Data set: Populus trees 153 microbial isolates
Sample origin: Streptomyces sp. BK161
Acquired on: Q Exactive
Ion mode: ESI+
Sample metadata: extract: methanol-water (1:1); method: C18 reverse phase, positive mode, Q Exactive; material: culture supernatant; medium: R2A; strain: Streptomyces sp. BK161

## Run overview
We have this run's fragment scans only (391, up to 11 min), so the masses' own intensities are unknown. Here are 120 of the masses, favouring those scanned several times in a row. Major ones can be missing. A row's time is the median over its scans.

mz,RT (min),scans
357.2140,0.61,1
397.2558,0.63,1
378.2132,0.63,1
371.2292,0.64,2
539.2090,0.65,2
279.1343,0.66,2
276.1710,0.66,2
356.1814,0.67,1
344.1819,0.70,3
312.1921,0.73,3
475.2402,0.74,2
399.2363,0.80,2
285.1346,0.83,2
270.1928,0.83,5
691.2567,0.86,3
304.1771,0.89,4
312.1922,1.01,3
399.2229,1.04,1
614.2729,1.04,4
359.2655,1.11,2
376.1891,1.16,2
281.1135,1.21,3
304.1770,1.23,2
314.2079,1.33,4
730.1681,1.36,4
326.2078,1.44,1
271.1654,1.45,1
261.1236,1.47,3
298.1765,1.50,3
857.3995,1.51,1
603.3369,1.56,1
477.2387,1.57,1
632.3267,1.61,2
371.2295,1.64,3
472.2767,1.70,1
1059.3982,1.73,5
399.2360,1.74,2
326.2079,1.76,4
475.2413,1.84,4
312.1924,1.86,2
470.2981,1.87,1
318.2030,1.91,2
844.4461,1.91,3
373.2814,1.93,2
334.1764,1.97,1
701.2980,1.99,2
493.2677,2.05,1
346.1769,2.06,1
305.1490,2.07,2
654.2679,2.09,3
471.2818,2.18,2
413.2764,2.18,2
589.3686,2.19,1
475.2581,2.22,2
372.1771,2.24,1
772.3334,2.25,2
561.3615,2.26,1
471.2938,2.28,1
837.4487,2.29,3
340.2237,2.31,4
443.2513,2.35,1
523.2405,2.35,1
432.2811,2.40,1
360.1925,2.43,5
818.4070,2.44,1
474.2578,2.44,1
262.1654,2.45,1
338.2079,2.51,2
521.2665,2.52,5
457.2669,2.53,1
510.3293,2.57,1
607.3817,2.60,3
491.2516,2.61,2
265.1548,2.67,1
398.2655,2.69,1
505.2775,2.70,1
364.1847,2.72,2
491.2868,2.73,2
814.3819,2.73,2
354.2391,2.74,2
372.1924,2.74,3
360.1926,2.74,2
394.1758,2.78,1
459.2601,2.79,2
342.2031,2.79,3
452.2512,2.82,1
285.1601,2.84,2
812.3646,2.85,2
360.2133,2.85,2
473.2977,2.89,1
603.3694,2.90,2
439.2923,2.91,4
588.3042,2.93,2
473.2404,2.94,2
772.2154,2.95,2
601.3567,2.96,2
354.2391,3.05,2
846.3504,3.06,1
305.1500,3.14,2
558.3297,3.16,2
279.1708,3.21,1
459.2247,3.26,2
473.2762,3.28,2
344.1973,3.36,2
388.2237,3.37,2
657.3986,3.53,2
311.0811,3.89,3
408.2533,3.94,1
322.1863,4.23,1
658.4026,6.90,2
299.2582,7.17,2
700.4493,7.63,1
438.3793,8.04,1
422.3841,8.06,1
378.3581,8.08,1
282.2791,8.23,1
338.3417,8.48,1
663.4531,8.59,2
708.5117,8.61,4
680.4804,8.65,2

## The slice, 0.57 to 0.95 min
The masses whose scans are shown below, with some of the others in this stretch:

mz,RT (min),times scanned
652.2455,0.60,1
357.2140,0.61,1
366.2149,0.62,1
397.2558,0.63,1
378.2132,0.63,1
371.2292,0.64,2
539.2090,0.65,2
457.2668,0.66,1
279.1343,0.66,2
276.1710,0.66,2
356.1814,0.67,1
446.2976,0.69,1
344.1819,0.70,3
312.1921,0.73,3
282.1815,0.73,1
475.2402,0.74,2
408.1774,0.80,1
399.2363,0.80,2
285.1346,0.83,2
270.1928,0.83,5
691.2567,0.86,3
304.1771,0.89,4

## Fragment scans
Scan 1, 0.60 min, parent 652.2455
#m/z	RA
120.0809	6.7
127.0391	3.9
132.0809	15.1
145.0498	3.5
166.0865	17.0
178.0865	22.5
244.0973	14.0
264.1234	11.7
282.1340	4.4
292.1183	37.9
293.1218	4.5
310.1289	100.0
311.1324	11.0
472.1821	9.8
Fragments: 310.1289 C15H20NO6+, 292.1183 C15H18NO5+, 244.0973 C14H14NO3+, 178.0865 C10H12NO2+, 166.0865 C9H12NO2+, 132.0809 C9H10N+. C27H42NO17+; most likely C27H41NO17 as [M+H]+. No structure assigned.

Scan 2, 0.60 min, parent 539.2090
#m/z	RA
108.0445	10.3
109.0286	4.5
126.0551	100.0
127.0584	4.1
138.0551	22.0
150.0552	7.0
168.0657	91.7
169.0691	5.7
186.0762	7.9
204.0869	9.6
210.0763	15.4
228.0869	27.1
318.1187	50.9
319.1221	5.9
Assigned product ions: 318.1187 C13H20NO8+, 228.0869 C10H14NO5+, 210.0763 C10H12NO4+, 168.0657 C8H10NO3+, 138.0551 C7H8NO2+, 126.0551 C6H8NO2+. C21H35N2O14+; most likely C21H34N2O14 as [M+H]+. No structure assigned.
Structure candidates for C21H34N2O14 [M+H]+, most likely first:
  12% (DAG)(NAM)-None, CC(=O)NC1C(OC2C(CO)OC(O)C(NC(C)=O)C2OC(C)C(=O)O)OC(COC(C)=O)C(O)C1O
  8% CC(=O)NC1C(O)OC(CO)C(OC2OC(COC(C)=O)C(O)C(OC(C)C(=O)O)C2NC(C)=O)C1O (in silico)
  5% (NAG)(DAM)-None, CC(=O)NC1C(OC2C(COC(C)=O)OC(O)C(NC(C)=O)C2OC(C)C(=O)O)OC(CO)C(O)C1O
  75% something else

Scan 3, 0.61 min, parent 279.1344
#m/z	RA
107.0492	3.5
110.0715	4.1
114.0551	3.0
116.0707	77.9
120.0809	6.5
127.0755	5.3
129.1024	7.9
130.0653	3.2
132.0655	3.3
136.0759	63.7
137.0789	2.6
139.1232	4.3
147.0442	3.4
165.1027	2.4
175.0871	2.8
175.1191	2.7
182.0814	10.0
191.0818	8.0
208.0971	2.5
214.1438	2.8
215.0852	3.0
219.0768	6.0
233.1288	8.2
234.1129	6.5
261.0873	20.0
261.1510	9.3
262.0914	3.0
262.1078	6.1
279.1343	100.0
Neutral losses: H3N (ammonia) to 262.1078, CH3NO (formamide (or NH3 + CO)) to 234.1129. Characteristic ions: 136.0759 tyrosine immonium, 120.0809 phenylalanine immonium. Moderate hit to tyrosyl-proline, NC(Cc1ccc(O)cc1)C(=O)N1CCCC1C(=O)O; C14H18N2O4 as [M+H]+. The formula is firmer than the structure.

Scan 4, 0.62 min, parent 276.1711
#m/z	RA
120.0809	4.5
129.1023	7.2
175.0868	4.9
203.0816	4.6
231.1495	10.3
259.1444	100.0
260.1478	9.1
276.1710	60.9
Fragment formulas: 259.1444 C15H19N2O2+, 231.1495 C14H19N2O+. C15H22N3O2+; most likely C15H21N3O2 as [M+H]+. No structure assigned.
Structure candidates for C15H21N3O2 [M+H]+, most likely first:
  39% 3-(4-aminobutyl)-6-benzylpiperazine-2,5-dione, NCCCCC1NC(=O)C(Cc2ccccc2)NC1=O
  61% something else

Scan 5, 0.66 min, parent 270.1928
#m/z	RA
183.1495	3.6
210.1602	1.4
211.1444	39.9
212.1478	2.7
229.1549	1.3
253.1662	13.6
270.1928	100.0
Fragments: 253.1662 C12H21N4O2+, 211.1444 C11H19N2O2+, 183.1495 C10H19N2O+. C12H24N5O2+; most likely C12H23N5O2 as [M+H]+. No structure assigned. Likely class: Carboxylic acids and derivatives.
Structure candidates for C12H23N5O2 [M+H]+, most likely first:
  42% cyclo(L-Leu-Arg), CC(C)CC1NC(=O)C(CCCNC(=N)N)NC1=O
  4% CCC(C)C1NC(=O)C(CCCNC(=N)N)NC1=O (in silico)
  54% something else

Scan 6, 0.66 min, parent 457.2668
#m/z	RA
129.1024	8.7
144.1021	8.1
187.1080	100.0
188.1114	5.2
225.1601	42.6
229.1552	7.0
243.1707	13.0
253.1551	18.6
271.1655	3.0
Fragments with one fitting formula: 144.1021 C7H14NO2+.

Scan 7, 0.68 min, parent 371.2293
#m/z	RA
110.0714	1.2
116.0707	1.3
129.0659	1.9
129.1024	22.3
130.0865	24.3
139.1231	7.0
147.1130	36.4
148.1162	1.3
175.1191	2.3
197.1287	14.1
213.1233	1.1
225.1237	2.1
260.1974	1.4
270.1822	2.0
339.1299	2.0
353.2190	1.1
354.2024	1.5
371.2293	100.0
Assigned product ions: 147.1130 C6H15N2O2+, 130.0865 C6H12NO2+. C17H31N4O5+; most likely C17H30N4O5 as [M+H]+. No structure assigned. Likely class: Polypeptides.
Structure candidates for C17H30N4O5 [M+H]+, most likely first:
  24% Pyroglutamylisoleucyllysine, CCC(C)C(NC(=O)C1CCC(=O)N1)C(=O)NC(CCCCN)C(=O)O
  18% PyroGlu-Leu-Lys, CC(C)CC(NC(=O)C1CCC(=O)N1)C(=O)NC(CCCCN)C(=O)O
  58% something else

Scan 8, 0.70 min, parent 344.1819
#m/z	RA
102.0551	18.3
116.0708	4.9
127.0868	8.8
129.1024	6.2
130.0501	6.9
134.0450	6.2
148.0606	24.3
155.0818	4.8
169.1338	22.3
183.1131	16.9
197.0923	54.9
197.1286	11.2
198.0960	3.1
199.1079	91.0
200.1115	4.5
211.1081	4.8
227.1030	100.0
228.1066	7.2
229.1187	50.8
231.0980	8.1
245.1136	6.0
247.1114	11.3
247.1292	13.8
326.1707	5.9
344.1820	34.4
Assigned product ions: 227.1030 C10H15N2O4+, 199.1079 C9H15N2O3+. C15H26N3O6+; most likely C15H25N3O6 as [M+H]+. No structure assigned. Likely class: Carboxylic acids and derivatives.
Structure candidates for C15H25N3O6 [M+H]+, most likely first:
  43% Pro-Glu-Val, CC(C)C(NC(=O)C(CCC(=O)O)NC(=O)C1CCCN1)C(=O)O
  57% something else

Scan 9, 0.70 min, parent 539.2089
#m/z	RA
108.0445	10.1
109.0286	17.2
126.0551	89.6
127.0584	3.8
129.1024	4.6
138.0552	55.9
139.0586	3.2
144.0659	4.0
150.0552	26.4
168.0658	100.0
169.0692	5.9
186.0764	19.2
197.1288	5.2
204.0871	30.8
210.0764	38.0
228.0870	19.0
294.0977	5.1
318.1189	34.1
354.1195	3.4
Assigned ions: 168.0658 C8H10NO3+, 138.0552 C7H8NO2+, 126.0551 C6H8NO2+. [M+H]+, C21H34N2O14, O1C(CO)C(O)C(O)C(NC(C)=O)C1OC1C(COC(C)=O)OC(O)C(NC(C)=O)C1OC(C)C(=O)O, (NAG)(DAM)-None [level 2]

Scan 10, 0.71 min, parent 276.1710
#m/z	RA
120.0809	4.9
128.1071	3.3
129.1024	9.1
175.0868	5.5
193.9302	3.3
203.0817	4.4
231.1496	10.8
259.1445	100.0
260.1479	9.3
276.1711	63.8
Assigned product ions: 259.1445 C15H19N2O2+, 231.1496 C14H19N2O+, 175.0868 C10H11N2O+, 120.0809 C8H10N+. C15H22N3O2+; most likely C15H21N3O2 as [M+H]+. No structure assigned.
Structure candidates for C15H21N3O2 [M+H]+, most likely first:
  39% 3-(4-aminobutyl)-6-benzylpiperazine-2,5-dione, NCCCCC1NC(=O)C(Cc2ccccc2)NC1=O
  61% something else

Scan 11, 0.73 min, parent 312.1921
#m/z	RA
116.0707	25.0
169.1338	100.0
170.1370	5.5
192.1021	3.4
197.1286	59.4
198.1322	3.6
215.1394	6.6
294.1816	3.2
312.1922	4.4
Ion formula C15H26N3O4+; adduct and structure open. Likely class: Carboxylic acids and derivatives.

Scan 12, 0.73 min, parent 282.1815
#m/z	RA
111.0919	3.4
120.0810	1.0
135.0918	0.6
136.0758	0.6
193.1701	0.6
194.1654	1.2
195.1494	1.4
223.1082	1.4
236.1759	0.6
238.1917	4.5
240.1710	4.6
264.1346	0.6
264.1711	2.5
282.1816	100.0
Assigned ions: 240.1710 C12H22N3O2+, 238.1917 C13H24N3O+. C14H24N3O3+; most likely C14H23N3O3 as [M+H]+. No structure assigned. Likely class: Carboxylic acids and derivatives.

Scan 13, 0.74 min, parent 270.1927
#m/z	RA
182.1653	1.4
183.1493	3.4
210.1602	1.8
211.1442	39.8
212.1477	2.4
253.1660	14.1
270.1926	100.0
Fragment formulas: 253.1660 C12H21N4O2+, 211.1442 C11H19N2O2+, 183.1493 C10H19N2O+. C12H24N5O2+; most likely C12H23N5O2 as [M+H]+. No structure assigned.
Structure candidates for C12H23N5O2 [M+H]+, most likely first:
  43% cyclo(L-Leu-Arg), CC(C)CC1NC(=O)C(CCCNC(=N)N)NC1=O
  4% CCC(C)C1NC(=O)C(CCCNC(=N)N)NC1=O (in silico)
  53% something else

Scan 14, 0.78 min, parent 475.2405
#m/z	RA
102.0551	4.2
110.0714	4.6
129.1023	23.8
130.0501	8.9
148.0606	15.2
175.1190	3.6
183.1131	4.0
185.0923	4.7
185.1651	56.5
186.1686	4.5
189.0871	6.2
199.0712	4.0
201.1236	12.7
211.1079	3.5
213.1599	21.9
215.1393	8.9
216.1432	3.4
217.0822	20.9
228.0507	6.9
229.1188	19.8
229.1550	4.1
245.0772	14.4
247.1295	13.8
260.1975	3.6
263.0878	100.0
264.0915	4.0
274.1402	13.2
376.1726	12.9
Peaks explained: 263.0878 C9H15N2O7+, 185.1651 C10H21N2O+. C20H35N4O9+; most likely C20H34N4O9 as [M+H]+. No structure assigned. Likely class: Polypeptides.

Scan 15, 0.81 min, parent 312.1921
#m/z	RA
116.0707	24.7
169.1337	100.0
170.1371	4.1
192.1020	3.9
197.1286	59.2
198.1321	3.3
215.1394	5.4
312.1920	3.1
Ion formula C15H26N3O4+; adduct and structure open. Likely class: Carboxylic acids and derivatives.

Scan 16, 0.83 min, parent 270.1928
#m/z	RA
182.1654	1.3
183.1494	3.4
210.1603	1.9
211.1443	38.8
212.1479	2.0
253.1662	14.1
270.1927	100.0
Assigned ions: 253.1662 C12H21N4O2+, 211.1443 C11H19N2O2+. C12H24N5O2+; most likely C12H23N5O2 as [M+H]+. No structure assigned.
Structure candidates for C12H23N5O2 [M+H]+, most likely first:
  43% cyclo(L-Leu-Arg), CC(C)CC1NC(=O)C(CCCNC(=N)N)NC1=O
  4% CCC(C)C1NC(=O)C(CCCNC(=N)N)NC1=O (in silico)
  53% something else

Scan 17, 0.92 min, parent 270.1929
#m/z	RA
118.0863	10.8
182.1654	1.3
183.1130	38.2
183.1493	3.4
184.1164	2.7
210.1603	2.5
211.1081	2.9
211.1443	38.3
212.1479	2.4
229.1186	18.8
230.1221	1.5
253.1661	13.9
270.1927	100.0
Fragment formulas: 253.1661 C12H21N4O2+, 211.1443 C11H19N2O2+, 183.1130 C9H15N2O2+, 118.0863 C5H12NO2+. C12H24N5O2+; most likely C12H23N5O2 as [M+H]+. No structure assigned. Likely class: Carboxylic acids and derivatives.
Structure candidates for C12H23N5O2 [M+H]+, most likely first:
  50% cyclo(L-Leu-Arg), CC(C)CC1NC(=O)C(CCCNC(=N)N)NC1=O
  6% CCC(C)C1NC(=O)C(CCCNC(=N)N)NC1=O (in silico)
  44% something else

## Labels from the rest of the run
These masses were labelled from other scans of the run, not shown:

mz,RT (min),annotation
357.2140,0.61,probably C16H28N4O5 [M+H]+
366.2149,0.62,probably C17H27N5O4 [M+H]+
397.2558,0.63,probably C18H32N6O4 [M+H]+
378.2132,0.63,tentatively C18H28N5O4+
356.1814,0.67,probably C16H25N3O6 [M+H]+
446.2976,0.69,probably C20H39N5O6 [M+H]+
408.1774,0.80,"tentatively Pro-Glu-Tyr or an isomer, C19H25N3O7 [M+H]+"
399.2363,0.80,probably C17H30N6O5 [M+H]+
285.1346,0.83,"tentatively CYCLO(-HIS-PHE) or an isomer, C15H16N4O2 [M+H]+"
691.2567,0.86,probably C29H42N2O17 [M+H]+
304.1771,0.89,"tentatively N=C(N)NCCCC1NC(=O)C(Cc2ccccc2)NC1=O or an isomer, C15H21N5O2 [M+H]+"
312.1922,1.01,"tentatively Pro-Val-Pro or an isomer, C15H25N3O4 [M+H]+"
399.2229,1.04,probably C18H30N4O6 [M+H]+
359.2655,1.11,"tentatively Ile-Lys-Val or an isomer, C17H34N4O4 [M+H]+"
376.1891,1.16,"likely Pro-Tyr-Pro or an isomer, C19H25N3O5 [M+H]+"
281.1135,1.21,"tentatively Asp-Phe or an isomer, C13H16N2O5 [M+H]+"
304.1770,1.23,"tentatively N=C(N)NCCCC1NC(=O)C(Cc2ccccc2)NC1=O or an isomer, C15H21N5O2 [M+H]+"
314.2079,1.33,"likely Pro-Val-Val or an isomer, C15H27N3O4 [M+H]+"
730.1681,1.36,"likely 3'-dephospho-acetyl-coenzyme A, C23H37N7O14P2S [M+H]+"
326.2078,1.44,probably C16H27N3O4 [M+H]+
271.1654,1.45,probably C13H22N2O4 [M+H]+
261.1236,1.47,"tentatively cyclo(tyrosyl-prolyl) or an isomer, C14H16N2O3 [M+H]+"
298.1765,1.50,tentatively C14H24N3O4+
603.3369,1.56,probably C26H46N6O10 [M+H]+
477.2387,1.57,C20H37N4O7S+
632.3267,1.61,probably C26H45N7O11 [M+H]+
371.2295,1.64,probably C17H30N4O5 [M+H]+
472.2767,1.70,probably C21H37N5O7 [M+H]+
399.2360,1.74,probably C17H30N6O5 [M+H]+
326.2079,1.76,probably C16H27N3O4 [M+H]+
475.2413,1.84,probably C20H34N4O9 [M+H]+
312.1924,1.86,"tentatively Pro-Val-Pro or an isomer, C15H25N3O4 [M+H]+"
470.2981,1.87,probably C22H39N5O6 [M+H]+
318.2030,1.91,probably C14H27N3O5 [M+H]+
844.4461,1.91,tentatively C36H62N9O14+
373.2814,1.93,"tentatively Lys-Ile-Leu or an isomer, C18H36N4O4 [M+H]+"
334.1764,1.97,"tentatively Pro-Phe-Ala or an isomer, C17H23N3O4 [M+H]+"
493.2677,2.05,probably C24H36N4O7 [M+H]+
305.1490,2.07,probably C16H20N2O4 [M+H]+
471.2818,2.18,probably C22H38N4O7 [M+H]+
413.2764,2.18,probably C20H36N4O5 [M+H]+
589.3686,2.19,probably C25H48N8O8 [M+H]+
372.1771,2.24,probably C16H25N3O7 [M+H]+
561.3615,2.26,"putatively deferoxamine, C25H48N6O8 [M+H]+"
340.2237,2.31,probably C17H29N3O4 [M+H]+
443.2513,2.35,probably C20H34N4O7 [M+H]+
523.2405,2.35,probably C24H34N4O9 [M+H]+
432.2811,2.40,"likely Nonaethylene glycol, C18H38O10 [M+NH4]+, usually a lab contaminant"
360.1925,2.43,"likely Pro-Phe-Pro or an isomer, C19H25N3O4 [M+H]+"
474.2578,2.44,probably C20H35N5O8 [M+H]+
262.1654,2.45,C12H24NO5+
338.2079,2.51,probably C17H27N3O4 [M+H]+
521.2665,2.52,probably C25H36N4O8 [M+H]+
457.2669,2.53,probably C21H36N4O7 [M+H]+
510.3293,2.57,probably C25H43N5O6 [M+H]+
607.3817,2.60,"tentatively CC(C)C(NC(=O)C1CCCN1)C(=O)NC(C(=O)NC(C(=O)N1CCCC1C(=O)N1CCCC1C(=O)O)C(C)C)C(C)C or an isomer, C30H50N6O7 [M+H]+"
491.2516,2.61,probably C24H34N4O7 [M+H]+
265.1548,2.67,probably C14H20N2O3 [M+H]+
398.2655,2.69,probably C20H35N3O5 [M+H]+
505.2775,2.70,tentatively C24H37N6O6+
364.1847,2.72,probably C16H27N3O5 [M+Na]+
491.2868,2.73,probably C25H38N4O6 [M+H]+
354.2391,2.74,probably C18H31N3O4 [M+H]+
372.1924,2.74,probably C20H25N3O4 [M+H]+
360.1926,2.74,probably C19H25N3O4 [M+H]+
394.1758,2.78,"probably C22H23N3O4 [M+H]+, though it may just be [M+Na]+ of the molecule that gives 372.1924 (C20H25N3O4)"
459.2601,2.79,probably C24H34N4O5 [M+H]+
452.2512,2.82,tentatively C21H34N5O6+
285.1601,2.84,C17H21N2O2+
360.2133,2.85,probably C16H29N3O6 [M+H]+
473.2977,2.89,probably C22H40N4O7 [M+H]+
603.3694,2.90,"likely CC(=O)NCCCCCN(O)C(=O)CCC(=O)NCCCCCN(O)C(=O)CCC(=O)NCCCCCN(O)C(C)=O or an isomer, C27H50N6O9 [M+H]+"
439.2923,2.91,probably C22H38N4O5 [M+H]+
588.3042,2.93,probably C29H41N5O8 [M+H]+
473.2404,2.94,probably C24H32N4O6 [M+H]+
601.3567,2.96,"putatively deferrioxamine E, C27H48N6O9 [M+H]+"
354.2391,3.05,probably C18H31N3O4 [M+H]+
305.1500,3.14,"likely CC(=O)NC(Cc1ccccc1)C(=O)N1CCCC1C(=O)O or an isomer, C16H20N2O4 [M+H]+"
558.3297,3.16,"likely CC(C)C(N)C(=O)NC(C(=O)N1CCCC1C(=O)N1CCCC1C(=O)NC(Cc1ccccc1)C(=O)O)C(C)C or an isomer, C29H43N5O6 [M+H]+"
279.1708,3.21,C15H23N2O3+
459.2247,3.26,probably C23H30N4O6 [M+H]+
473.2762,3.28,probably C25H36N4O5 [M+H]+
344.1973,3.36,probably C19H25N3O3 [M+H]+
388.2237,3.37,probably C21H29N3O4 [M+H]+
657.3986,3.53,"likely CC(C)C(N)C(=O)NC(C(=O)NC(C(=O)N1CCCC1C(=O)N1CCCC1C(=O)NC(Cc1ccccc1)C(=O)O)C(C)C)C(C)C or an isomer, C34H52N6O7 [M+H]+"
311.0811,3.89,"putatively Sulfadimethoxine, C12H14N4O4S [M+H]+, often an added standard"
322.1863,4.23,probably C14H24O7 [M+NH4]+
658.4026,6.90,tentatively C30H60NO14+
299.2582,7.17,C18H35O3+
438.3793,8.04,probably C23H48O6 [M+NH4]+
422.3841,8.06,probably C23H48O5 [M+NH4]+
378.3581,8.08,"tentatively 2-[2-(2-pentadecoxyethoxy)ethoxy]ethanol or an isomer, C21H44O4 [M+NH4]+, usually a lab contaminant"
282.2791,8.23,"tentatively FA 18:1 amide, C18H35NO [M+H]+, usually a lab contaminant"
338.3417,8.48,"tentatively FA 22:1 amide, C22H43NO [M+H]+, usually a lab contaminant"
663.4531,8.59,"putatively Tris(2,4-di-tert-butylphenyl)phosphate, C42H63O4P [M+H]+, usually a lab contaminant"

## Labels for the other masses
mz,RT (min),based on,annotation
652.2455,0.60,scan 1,probably C27H41NO17 [M+H]+
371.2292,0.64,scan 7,probably C17H30N4O5 [M+H]+
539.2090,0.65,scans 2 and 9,"putatively (NAG)(DAM)-None, C21H34N2O14 [M+H]+"
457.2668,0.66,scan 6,unlabelled
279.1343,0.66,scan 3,"tentatively tyrosyl-proline or an isomer, C14H18N2O4 [M+H]+"
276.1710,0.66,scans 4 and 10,probably C15H21N3O2 [M+H]+
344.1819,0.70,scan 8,probably C15H25N3O6 [M+H]+
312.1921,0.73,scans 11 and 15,C15H26N3O4+
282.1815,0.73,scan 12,probably C14H23N3O3 [M+H]+
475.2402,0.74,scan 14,probably C20H34N4O9 [M+H]+
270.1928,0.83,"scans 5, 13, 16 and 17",probably C12H23N5O2 [M+H]+
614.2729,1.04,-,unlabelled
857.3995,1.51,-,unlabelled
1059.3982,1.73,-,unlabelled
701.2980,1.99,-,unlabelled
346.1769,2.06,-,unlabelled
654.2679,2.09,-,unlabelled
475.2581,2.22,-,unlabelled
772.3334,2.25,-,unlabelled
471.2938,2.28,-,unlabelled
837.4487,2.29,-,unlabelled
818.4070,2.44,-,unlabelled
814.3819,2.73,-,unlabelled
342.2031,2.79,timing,probably [M+H]+ of the molecule that gives 364.1847 (C16H27N3O5)
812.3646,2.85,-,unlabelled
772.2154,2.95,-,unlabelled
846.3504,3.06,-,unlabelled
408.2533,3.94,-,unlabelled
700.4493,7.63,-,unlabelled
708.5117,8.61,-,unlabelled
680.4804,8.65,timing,"probably [M+NH4]+ of the molecule that gives 663.4531 (putatively Tris(2,4-di-tert-butylphenyl)phosphate), usually a lab contaminant"

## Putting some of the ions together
- At 2.72 min, 2 masses probably come from one molecule, C16H27N3O5: 364.1847 [M+Na]+ and 342.2031 [M+H]+.
- At 8.59 min, 2 masses probably come from one molecule, putatively Tris(2,4-di-tert-butylphenyl)phosphate (C42H63O4P), usually a lab contaminant: 663.4531 [M+H]+ and 680.4804 [M+NH4]+.